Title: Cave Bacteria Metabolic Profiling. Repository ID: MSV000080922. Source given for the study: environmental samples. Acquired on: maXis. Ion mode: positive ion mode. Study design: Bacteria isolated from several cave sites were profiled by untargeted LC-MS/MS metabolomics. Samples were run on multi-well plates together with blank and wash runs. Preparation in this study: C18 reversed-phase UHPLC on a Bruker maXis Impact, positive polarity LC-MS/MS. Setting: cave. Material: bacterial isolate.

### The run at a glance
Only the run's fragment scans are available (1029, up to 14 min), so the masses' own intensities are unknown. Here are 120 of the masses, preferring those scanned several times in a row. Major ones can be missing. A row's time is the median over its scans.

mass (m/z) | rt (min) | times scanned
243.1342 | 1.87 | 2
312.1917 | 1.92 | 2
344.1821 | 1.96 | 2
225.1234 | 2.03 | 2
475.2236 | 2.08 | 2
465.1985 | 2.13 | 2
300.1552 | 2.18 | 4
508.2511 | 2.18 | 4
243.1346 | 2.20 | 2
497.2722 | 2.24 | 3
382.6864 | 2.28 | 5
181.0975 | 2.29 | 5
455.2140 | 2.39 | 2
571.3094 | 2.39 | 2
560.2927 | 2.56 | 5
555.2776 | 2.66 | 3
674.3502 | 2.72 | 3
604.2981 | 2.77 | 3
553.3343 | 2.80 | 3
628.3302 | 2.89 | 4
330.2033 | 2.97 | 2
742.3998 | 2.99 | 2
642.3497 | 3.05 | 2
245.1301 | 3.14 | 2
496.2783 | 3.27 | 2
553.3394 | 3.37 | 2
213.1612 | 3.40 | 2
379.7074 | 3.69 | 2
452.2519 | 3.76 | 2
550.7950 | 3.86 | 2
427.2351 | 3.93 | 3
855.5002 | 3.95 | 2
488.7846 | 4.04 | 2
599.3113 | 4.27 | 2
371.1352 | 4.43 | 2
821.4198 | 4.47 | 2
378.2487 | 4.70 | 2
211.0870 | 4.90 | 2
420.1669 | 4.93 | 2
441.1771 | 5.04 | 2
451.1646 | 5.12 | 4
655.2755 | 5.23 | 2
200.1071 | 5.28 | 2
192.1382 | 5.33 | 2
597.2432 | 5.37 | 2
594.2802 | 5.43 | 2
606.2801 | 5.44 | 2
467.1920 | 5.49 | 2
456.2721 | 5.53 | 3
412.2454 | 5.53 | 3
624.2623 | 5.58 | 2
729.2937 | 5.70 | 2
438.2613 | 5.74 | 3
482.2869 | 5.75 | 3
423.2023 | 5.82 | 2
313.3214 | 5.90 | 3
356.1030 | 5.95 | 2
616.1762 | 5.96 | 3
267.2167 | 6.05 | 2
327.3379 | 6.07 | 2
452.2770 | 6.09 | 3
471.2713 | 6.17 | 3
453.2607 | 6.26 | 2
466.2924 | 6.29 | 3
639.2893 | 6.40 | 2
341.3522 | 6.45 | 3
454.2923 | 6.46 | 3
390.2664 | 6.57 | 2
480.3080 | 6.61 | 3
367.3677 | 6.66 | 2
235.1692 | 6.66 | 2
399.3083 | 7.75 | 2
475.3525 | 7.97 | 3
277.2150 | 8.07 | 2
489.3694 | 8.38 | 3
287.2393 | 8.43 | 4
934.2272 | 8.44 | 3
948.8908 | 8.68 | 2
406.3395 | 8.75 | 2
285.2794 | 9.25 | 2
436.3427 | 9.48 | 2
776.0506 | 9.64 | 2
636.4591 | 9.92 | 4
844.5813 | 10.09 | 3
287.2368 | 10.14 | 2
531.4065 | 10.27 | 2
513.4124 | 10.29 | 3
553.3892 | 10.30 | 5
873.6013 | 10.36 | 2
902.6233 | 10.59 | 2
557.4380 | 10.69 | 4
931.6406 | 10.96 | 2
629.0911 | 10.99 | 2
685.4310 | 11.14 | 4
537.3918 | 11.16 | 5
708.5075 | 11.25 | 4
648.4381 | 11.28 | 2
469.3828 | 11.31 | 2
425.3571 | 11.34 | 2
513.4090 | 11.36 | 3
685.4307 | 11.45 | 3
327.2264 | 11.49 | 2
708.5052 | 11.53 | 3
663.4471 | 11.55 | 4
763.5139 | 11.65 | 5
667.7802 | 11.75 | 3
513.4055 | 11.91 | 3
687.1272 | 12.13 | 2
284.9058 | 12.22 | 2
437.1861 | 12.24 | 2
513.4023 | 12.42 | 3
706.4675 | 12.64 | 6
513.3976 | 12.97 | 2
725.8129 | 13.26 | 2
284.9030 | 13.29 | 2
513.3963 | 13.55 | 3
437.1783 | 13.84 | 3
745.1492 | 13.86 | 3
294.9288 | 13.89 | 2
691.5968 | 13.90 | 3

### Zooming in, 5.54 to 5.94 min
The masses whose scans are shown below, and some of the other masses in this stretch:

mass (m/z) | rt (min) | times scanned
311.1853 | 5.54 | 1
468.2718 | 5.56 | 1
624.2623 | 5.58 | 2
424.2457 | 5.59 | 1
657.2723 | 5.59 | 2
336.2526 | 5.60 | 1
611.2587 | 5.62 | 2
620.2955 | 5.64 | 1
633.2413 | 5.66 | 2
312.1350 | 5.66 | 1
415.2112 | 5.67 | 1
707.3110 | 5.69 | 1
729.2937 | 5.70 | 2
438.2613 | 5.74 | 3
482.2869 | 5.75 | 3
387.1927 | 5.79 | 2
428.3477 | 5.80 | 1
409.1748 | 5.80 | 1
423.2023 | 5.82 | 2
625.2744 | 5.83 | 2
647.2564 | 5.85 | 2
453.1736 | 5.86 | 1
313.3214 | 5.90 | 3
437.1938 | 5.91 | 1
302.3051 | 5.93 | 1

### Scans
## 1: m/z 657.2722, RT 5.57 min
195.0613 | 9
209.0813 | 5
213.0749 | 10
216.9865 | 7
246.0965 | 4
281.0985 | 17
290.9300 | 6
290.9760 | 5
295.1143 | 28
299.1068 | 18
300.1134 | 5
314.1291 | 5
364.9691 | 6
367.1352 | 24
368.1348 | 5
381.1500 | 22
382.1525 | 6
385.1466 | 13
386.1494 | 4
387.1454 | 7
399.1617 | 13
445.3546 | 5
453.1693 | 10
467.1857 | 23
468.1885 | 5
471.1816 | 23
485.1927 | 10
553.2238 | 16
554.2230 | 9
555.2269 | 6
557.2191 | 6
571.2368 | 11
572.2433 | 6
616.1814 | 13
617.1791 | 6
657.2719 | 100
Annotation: Likely formula C29H46O15 ([M+Na]+, ion C29H46NaO15+). (p = 0.93). Likely class: Carboxylic acids and derivatives.
Peak formulas, by exact mass: 195.0613 C8H12NaO4+; 209.0813 C11H13O4+; 381.1500 C17H26NaO8+; 453.1693 C20H30NaO10+; 467.1857 C21H32NaO10+ (loss of C8H14O5); 657.2719 C29H46NaO15+ precursor
Chance of each structure for C29H46O15 [M+Na]+: 14% COC(=O)CC(C)OC(=O)CC(C)OC(=O)CC(C)OC(=O)CC(C)OC(=O)CC(C)OC(=O)CC(C)OC(=O)CC(C)O (in silico); 86% something else

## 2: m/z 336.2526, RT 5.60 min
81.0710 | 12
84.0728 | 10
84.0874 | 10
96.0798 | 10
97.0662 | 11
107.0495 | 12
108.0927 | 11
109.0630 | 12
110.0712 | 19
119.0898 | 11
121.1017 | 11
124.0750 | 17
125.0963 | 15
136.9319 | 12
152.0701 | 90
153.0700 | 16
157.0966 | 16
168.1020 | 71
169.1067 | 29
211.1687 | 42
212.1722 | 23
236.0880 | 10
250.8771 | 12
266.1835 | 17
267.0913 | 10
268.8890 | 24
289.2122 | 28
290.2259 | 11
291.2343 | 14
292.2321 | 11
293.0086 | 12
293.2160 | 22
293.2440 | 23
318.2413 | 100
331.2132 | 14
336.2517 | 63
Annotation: The ion is C20H34NO3+. (p = 0.94).
Peak formulas, by exact mass: 81.0710 C6H9+; 96.0798 C6H10N+; 97.0662 C6H9O+; 107.0495 C7H7O+; 109.0630 C7H9O+; 121.1017 C9H13+; 124.0750 C7H10NO+; 125.0963 C8H13O+; 152.0701 C8H10NO2+ (loss of C12H24O); 153.0700 C12H9+; 168.1020 C9H14NO2+ (loss of C11H20O); 211.1687 C13H23O2+ (loss of C7H11NO); 291.2343 C19H31O2+ (loss of CH3NO); 318.2413 C20H32NO2+ (loss of H2O); 336.2517 C20H34NO3+ precursor

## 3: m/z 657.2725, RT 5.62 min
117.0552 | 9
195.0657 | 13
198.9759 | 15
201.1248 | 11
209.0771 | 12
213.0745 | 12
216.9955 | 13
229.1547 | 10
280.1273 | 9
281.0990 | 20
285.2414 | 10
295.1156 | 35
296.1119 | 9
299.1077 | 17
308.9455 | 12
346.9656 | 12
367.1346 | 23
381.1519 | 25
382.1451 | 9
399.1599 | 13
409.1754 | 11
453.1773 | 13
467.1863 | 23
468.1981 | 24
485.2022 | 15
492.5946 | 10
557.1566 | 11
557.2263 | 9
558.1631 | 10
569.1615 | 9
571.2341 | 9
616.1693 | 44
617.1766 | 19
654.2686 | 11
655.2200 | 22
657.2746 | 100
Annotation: Likely formula C29H46O15 ([M+Na]+, ion C29H46NaO15+). (p = 0.92). Likely class: Carboxylic acids and derivatives. A better scan would help confirm this.
Peak formulas, by exact mass: 117.0552 C5H9O3+; 195.0657 C10H11O4+; 201.1248 C12H18NaO+; 209.0771 C9H14NaO4+; 229.1547 C14H22NaO+; 285.2414 C17H33O3+; 367.1346 C16H24NaO8+; 399.1599 C17H28NaO9+; 409.1754 C17H29O11+; 657.2746 C29H46NaO15+ precursor
Chance of each structure for C29H46O15 [M+Na]+: 12% COC(=O)CC(C)OC(=O)CC(C)OC(=O)CC(C)OC(=O)CC(C)OC(=O)CC(C)OC(=O)CC(C)OC(=O)CC(C)O (in silico); 88% something else

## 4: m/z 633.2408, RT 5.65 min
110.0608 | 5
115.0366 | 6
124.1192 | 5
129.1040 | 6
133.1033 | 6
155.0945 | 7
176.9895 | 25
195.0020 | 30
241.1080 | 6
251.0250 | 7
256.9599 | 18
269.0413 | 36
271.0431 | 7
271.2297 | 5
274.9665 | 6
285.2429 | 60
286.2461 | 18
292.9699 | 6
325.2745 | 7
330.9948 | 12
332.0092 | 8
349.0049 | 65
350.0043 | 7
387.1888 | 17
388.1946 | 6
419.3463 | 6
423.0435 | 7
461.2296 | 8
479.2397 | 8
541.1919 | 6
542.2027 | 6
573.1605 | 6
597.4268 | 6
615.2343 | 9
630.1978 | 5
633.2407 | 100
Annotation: Losses from the precursor: H2O to 615.2343. Fragments with one fitting formula: 129.1040 C6H13N2O+. No confident formula. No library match.

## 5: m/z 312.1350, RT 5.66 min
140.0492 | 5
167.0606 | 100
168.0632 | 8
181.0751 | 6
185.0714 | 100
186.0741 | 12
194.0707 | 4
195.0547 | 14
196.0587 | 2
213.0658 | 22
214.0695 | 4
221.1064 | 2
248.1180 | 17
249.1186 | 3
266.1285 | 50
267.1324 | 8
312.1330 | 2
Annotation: Tentatively CC(C)C(NC(=O)c1cc2c(cn1)[nH]c1ccccc12)C(=O)O (C17H17N3O3, [M+H]+). (p = 0.58).
Peak formulas, by exact mass: 140.0492 C10H6N+ (loss of C7H12N2O3); 167.0606 C11H7N2+ (loss of C6H11NO3); 181.0751 C12H9N2+ (loss of C5H9NO3); 185.0714 C11H9N2O+ (loss of C6H9NO2); 195.0547 C12H7N2O+ (loss of C5H11NO2); 213.0658 C12H9N2O2+ (loss of C5H9NO); 248.1180 C16H14N3+ (loss of CH2O2 + H2O); 266.1285 C16H16N3O+ (loss of CH2O2); 312.1330 C17H18N3O3+ precursor
Chance of each structure for C17H17N3O3 [M+H]+: 58% CC(C)C(NC(=O)c1cc2c(cn1)[nH]c1ccccc12)C(=O)O; 5% CC(C)C(NC(=O)c1nccc2c1[nH]c1ccccc12)C(=O)O (in silico); 37% something else

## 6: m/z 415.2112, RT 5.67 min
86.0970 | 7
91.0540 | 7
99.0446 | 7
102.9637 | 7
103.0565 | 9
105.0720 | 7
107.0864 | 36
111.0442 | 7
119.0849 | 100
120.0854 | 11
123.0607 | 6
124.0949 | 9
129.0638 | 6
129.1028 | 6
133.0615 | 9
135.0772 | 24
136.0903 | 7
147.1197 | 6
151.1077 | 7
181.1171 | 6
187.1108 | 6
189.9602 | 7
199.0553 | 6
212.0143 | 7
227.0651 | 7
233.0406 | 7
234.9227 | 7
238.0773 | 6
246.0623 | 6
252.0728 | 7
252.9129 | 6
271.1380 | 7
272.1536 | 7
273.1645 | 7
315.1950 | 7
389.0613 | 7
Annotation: Tentatively CC(=O)OCC(=CC(=O)O)CCC1C(C=O)=CC(O)C2C(C)(C)CCCC12C or a related isomer (C22H32O6, [M+Na]+). (p = 0.65). Likely class: Prenol lipids.
Peak formulas, by exact mass: 91.0540 C7H7+; 99.0446 C5H7O2+; 107.0864 C8H11+; 111.0442 C6H7O2+; 133.0615 C7H10NaO+; 135.0772 C7H12NaO+; 151.1077 C8H16NaO+; 233.0406 C10H10NaO5+ (loss of C12H22O)
Chance of each structure for C22H32O6 [M+Na]+: 43% CC(=O)OCC(=CC(=O)O)CCC1C(C=O)=CC(O)C2C(C)(C)CCCC12C; 57% something else

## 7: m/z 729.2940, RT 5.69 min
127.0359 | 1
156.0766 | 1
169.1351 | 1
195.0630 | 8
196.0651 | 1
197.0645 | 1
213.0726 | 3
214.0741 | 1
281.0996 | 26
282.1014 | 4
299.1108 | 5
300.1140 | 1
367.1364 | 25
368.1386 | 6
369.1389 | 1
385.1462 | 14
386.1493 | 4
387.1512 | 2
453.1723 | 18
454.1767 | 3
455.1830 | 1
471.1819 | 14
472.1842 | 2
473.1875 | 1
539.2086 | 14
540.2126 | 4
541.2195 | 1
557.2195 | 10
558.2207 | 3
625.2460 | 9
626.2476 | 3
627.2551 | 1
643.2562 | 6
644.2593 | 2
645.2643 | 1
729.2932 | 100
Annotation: Likely formula C32H50O17 ([M+Na]+, ion C32H50NaO17+). (p = 0.97). Likely class: Carboxylic acids and derivatives.
Peak formulas, by exact mass: 627.2551 C26H43O17+ (loss of C6H7Na); 729.2932 C32H50NaO17+ precursor
Chance of each structure for C32H50O17 [M+Na]+: 23% CC(O)CC(=O)OC(C)CC(=O)OC(C)CC(=O)OC(C)CC(=O)OC(C)CC(=O)OC(C)CC(=O)OC(C)CC(=O)OC(C)CC(=O)O (in silico); 77% something else

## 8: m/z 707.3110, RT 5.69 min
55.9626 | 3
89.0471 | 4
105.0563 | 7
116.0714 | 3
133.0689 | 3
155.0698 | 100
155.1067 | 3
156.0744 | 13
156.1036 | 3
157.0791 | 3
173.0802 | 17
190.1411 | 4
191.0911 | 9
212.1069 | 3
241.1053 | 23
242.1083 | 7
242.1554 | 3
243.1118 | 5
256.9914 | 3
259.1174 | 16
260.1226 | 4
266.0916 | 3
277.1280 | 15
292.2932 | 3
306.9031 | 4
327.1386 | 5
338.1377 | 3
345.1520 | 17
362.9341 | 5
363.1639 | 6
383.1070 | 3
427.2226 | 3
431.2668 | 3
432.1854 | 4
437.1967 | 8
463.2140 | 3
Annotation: Elutes with scan 7, and the two masses fit one molecule, C32H50O17, as [M+Na]+ there and [M+H]+ here. The ion is then C32H51O17+.
Peak formulas, by exact mass: 105.0563 C4H9O3+; 155.0698 C8H11O3+; 173.0802 C8H13O4+; 191.0911 C8H15O5+; 241.1053 C12H17O5+; 259.1174 C12H19O6+; 277.1280 C12H21O7+; 327.1386 C23H19O2+; 363.1639 C16H27O9+
Chance of each structure for C32H50O17 [M+H]+: 17% CC(O)CC(=O)OC(C)CC(=O)OC(C)CC(=O)OC(C)CC(=O)OC(C)CC(=O)OC(C)CC(=O)OC(C)CC(=O)OC(C)CC(=O)O (in silico); 4% CCC(O)C(=O)OC(CC)C(=O)OC(CC)C(=O)OC(CC)C(=O)OC(CC)C(=O)OC(CC)C(=O)OC(CC)C(=O)OC(CC)C(=O)O; 79% something else

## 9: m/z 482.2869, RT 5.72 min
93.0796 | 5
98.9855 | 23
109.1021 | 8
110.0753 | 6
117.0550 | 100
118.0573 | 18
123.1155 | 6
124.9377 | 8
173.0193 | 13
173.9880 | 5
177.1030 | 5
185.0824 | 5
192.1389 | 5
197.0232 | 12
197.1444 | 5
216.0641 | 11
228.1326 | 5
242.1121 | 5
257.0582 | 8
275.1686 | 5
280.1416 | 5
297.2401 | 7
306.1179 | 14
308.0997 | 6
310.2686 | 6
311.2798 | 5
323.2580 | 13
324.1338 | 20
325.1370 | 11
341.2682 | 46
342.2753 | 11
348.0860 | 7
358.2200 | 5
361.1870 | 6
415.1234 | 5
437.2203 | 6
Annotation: Tentatively the lipid PE 17:0 (C22H44NO8P, [M+H]+). A better scan would help confirm this. (p = 0.54).
Peak formulas, by exact mass: 98.9855 H4O4P+; 109.1021 C8H13+; 117.0550 C5H9O3+; 123.1155 C9H15+; 173.0193 C3H10O6P+; 185.0824 C9H13O4+; 192.1389 C12H18NO+; 297.2401 C18H33O3+ (loss of C4H12NO5P); 323.2580 C20H35O3+; 341.2682 C20H37O4+ (loss of C2H8NO4P)

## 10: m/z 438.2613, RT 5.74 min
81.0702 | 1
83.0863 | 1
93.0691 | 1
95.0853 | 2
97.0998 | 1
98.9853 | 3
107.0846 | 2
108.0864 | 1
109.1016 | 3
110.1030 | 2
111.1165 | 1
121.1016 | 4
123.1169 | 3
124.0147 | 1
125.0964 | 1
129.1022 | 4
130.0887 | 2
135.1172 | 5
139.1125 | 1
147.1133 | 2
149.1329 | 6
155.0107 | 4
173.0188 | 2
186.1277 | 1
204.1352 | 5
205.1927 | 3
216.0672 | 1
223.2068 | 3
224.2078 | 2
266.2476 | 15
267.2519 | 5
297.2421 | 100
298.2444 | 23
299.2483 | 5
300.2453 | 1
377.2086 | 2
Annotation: LPE 15:1, C20H40NO7P, [M+H]+; lysophosphatidylethanolamine by its class-specific fragments.
Peak formulas, by exact mass: 135.1172 C10H15+; 149.1329 C11H17+; 155.0107 C3H8O5P+; 266.2476 C17H32NO+ (loss of C3H9O6P); 297.2421 C18H33O3+ (loss of C2H8NO4P)

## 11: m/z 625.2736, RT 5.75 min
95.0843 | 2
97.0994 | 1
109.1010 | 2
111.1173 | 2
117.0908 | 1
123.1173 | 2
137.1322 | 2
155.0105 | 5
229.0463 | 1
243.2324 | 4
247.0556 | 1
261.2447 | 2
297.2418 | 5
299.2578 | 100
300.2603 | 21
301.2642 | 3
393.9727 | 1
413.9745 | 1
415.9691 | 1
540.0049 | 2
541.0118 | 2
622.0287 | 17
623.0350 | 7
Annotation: Likely formula C24H50O14P2 ([M+H]+, ion C24H51O14P2+). (p = 0.84). Likely class: Glycerophospholipids.
Peak formulas, by exact mass: 155.0105 C3H8O5P+; 297.2418 C18H33O3+; 299.2578 C18H35O3+
Chance of each structure for C24H50O14P2 [M+H]+: 9% CCC(C)CCCCCCCCCCC(=O)OCC(O)COP(=O)(O)OCC(O)COP(=O)(O)OCC(O)CO (in silico); 5% CC(C)CCCCCCCCCCCC(=O)OCC(O)COP(=O)(O)OCC(O)COP(=O)(O)OCC(O)CO (in silico); 4% CCCCCCCCCCCCCCC(=O)OCC(O)COP(=O)(O)OCC(O)COP(=O)(O)OCC(O)CO (in silico); 82% something else

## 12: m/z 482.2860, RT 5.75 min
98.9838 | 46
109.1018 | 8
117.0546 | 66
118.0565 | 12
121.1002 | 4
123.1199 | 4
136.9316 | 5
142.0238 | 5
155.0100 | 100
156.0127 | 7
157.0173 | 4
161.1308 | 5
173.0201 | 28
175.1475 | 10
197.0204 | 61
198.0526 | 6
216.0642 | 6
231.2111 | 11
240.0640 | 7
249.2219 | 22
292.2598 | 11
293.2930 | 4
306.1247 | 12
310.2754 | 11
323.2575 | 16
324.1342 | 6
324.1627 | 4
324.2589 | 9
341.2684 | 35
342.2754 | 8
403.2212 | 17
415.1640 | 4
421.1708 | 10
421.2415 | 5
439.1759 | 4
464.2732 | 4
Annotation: Tentatively the lipid PE 17:0 (C22H44NO8P, [M+H]+). (p = 0.57).
Peak formulas, by exact mass: 98.9838 H4O4P+; 109.1018 C8H13+; 117.0546 C5H9O3+; 121.1002 C9H13+; 155.0100 C3H8O5P+; 161.1308 C12H17+; 173.0201 C3H10O6P+; 175.1475 C13H19+; 197.0204 C5H10O6P+; 198.0526 C5H13NO5P+; 231.2111 C17H27+; 249.2219 C17H29O+; 310.2754 C19H36NO2+ (loss of C3H9O6P); 323.2575 C20H35O3+; 341.2684 C20H37O4+ (loss of C2H8NO4P)

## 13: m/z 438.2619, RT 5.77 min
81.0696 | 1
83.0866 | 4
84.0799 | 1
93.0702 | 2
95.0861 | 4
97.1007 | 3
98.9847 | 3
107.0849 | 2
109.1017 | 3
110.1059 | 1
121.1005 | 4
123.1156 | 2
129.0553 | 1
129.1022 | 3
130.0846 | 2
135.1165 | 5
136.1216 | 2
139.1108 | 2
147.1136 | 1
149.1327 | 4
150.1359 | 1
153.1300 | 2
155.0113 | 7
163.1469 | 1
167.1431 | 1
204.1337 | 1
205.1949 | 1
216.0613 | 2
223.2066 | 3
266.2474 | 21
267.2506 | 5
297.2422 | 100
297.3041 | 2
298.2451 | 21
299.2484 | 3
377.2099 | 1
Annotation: Fragments are those of a lysophosphatidylethanolamine. Mass fits LPE 15:1, C20H40NO7P, as [M+H]+.
Peak formulas, by exact mass: 121.1005 C9H13+; 135.1165 C10H15+; 149.1327 C11H17+; 266.2474 C17H32NO+ (loss of C3H9O6P); 297.2422 C18H33O3+ (loss of C2H8NO4P)

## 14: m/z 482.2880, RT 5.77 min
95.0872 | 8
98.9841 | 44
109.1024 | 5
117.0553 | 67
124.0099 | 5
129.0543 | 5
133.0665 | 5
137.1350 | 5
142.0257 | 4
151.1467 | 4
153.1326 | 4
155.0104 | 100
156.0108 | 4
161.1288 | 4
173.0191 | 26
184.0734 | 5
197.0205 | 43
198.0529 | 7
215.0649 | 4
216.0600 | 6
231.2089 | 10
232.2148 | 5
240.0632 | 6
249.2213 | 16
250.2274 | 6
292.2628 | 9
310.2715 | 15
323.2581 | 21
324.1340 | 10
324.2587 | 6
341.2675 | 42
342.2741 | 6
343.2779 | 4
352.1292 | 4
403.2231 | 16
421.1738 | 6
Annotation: Tentatively the lipid PE 17:0 (C22H44NO8P, [M+H]+). (p = 0.57).
Peak formulas, by exact mass: 95.0872 C7H11+; 98.9841 H4O4P+; 109.1024 C8H13+; 117.0553 C5H9O3+; 129.0543 C6H9O3+; 133.0665 C9H9O+; 142.0257 C2H9NO4P+; 151.1467 C11H19+; 155.0104 C3H8O5P+; 173.0191 C3H10O6P+; 184.0734 C5H15NO4P+; 197.0205 C5H10O6P+; 231.2089 C17H27+; 249.2213 C17H29O+; 292.2628 C19H34NO+; 310.2715 C19H36NO2+ (loss of C3H9O6P); 323.2581 C20H35O3+; 341.2675 C20H37O4+ (loss of C2H8NO4P); 403.2231 C20H36O6P+

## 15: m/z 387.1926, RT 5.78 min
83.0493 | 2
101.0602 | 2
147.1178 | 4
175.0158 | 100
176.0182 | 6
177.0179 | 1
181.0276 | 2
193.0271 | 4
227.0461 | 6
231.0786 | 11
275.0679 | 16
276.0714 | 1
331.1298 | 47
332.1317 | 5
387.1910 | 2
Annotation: Best ion formula, uncertain: C19H32O6P+. (p = 0.66).
Peak formulas, by exact mass: 147.1178 C11H15+; 175.0158 C6H8O4P+; 227.0461 C10H12O4P+ (loss of C9H20O2); 231.0786 C10H16O4P+ (loss of C9H16O2); 275.0679 C11H16O6P+ (loss of C8H16); 331.1298 C15H24O6P+ (loss of C4H8); 387.1910 C19H32O6P+ precursor
Chance of each structure for C19H31O6P [M+H]+: 18% CC(C)(C)c1ccc(OP2(=O)OCC(CO)(CO)CO2)c(C(C)(C)C)c1 (in silico); 82% something else

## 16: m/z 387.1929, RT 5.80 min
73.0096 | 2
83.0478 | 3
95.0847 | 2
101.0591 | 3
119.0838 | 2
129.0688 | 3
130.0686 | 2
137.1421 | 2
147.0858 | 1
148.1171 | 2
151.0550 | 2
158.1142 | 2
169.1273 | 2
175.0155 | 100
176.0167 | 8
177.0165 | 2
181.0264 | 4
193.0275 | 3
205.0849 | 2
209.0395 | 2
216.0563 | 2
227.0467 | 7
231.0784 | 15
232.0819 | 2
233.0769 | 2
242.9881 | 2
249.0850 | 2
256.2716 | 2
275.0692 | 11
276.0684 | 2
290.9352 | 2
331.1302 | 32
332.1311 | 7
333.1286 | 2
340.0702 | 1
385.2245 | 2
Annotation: Best ion formula, uncertain: C19H32O6P+. (p = 0.66).
Peak formulas, by exact mass: 175.0155 C6H8O4P+; 227.0467 C10H12O4P+ (loss of C9H20O2); 231.0784 C10H16O4P+ (loss of C9H16O2); 275.0692 C11H16O6P+ (loss of C8H16); 331.1302 C15H24O6P+ (loss of C4H8)
Chance of each structure for C19H31O6P [M+H]+: 18% CC(C)(C)c1ccc(OP2(=O)OCC(CO)(CO)CO2)c(C(C)(C)C)c1 (in silico); 82% something else

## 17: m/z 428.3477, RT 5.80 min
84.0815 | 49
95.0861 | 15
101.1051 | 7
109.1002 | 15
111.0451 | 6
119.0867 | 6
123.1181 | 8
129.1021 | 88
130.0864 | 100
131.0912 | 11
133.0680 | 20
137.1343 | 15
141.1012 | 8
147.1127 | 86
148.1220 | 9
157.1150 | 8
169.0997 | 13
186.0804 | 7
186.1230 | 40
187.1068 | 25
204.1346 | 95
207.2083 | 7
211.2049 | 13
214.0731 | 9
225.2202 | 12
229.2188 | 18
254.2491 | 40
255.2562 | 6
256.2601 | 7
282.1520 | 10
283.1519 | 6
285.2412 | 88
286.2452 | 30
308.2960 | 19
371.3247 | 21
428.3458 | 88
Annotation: Likely formula C23H45N3O4 ([M+H]+, ion C23H46N3O4+). (p = 0.79). Likely class: Carboxylic acids and derivatives.
Peak formulas, by exact mass: 84.0815 C5H10N+; 95.0861 C7H11+; 109.1002 C8H13+; 111.0451 C6H7O2+; 119.0867 C9H11+; 123.1181 C9H15+; 129.1021 C6H13N2O+; 130.0864 C6H12NO2+; 137.1343 C10H17+; 141.1012 C7H13N2O+; 147.1127 C6H15N2O2+; 169.0997 C13H13+; 186.1230 C8H16N3O2+; 187.1068 C8H15N2O3+; 204.1346 C8H18N3O3+; 211.2049 C14H27O+; 225.2202 C15H29O+; 229.2188 C14H29O2+ (loss of C9H17N3O2); 254.2491 C16H32NO+ (loss of C7H14N2O3); 285.2412 C17H33O3+ (loss of C6H13N3O); 308.2960 C20H38NO+ (loss of C3H8N2O3); 371.3247 C21H43N2O3+ (loss of C2H3NO); 428.3458 C23H46N3O4+ precursor
Chance of each structure for C23H45N3O4 [M+H]+: 21% CCCCCCCCCCCCCC(=O)NC(C)C(=O)NC(CCCCN)C(=O)O; 5% CCCCCCCCCCCC(=O)NC(C(=O)NC(CCCCN)C(=O)O)C(C)C (in silico); 3% CC(C)CCCCCCCCCCCC(=O)NCC(=O)NC(CCCCN)C(=O)O (in silico); 71% something else

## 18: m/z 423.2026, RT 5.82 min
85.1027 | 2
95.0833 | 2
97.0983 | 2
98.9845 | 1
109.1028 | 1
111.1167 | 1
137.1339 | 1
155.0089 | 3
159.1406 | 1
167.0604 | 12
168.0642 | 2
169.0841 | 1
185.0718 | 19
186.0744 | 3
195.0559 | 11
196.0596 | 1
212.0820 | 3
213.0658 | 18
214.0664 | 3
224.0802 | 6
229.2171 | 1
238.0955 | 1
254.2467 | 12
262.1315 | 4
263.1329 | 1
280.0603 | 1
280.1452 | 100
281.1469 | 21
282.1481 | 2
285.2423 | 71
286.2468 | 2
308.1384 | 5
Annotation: Tentatively CC(C)CC(NC(=O)c1cc2c(cn1)[nH]c1ccccc12)C(=O)N1CCCC1C(=O)O or a related isomer (C23H26N4O4, [M+H]+). (p = 0.63). Likely class: Carboxylic acids and derivatives.
Peak formulas, by exact mass: 167.0604 C11H7N2+; 185.0718 C11H9N2O+; 195.0559 C12H7N2O+; 213.0658 C12H9N2O2+; 224.0802 C13H10N3O+ (loss of C10H17NO3); 280.1452 C17H18N3O+ (loss of C6H9NO3); 308.1384 C18H18N3O2+ (loss of C5H9NO2)

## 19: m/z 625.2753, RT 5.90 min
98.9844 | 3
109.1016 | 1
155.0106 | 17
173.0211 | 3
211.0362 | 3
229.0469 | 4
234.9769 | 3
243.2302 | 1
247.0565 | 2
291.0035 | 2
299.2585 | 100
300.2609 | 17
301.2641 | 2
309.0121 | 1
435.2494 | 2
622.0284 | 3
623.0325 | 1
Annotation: Likely formula C24H50O14P2 ([M+H]+, ion C24H51O14P2+). (p = 0.88). Likely class: Glycerophospholipids.
Peak formulas, by exact mass: 155.0106 C3H8O5P+; 229.0469 C6H14O7P+; 299.2585 C18H35O3+
Chance of each structure for C24H50O14P2 [M+H]+: 9% CCC(C)CCCCCCCCCCC(=O)OCC(O)COP(=O)(O)OCC(O)COP(=O)(O)OCC(O)CO (in silico); 5% CCCCCCCCCCCCCCC(=O)OCC(O)COP(=O)(O)OCC(O)COP(=O)(O)OCC(O)CO (in silico); 4% CC(C)CCCCCCCCCCCC(=O)OCC(O)COP(=O)(O)OCC(O)COP(=O)(O)OCC(O)CO (in silico); 82% something else

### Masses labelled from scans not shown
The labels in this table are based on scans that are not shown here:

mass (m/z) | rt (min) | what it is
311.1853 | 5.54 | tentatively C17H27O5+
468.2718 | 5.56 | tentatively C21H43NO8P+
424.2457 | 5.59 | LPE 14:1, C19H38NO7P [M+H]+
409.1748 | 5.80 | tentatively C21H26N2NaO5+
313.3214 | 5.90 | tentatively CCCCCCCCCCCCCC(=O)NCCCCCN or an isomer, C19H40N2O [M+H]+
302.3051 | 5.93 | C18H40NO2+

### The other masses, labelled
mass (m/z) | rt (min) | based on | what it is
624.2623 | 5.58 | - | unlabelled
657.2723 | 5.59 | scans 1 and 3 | probably C29H46O15 [M+Na]+
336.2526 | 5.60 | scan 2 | C20H34NO3+
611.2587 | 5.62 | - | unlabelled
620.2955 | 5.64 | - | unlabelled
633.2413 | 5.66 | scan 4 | unlabelled
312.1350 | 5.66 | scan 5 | tentatively CC(C)C(NC(=O)c1cc2c(cn1)[nH]c1ccccc12)C(=O)O, C17H17N3O3 [M+H]+
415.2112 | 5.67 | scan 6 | tentatively CC(=O)OCC(=CC(=O)O)CCC1C(C=O)=CC(O)C2C(C)(C)CCCC12C or an isomer, C22H32O6 [M+Na]+
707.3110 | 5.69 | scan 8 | probably C32H50O17 [M+H]+
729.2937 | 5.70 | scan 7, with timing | probably [M+Na]+ of the molecule that gives 707.3110 (C32H50O17)
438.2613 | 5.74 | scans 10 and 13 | LPE 15:1, C20H40NO7P [M+H]+
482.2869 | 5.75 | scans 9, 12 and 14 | tentatively PE 17:0, C22H44NO8P [M+H]+
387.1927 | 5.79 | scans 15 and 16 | tentatively C19H32O6P+
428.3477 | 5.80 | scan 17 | probably C23H45N3O4 [M+H]+
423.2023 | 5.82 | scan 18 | tentatively CC(C)CC(NC(=O)c1cc2c(cn1)[nH]c1ccccc12)C(=O)N1CCCC1C(=O)O or an isomer, C23H26N4O4 [M+H]+
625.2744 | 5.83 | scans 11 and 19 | probably C24H50O14P2 [M+H]+
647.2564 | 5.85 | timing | probably [M+Na]+ of the molecule that gives 625.2744 (C24H50O14P2)
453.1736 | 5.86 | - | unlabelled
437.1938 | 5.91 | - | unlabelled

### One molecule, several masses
- At 5.69 min, 2 masses probably come from one molecule, C32H50O17: 707.3110 [M+H]+ and 729.2937 [M+Na]+.
- At 5.83 min, 2 masses probably come from one molecule, C24H50O14P2: 625.2744 [M+H]+ and 647.2564 [M+Na]+.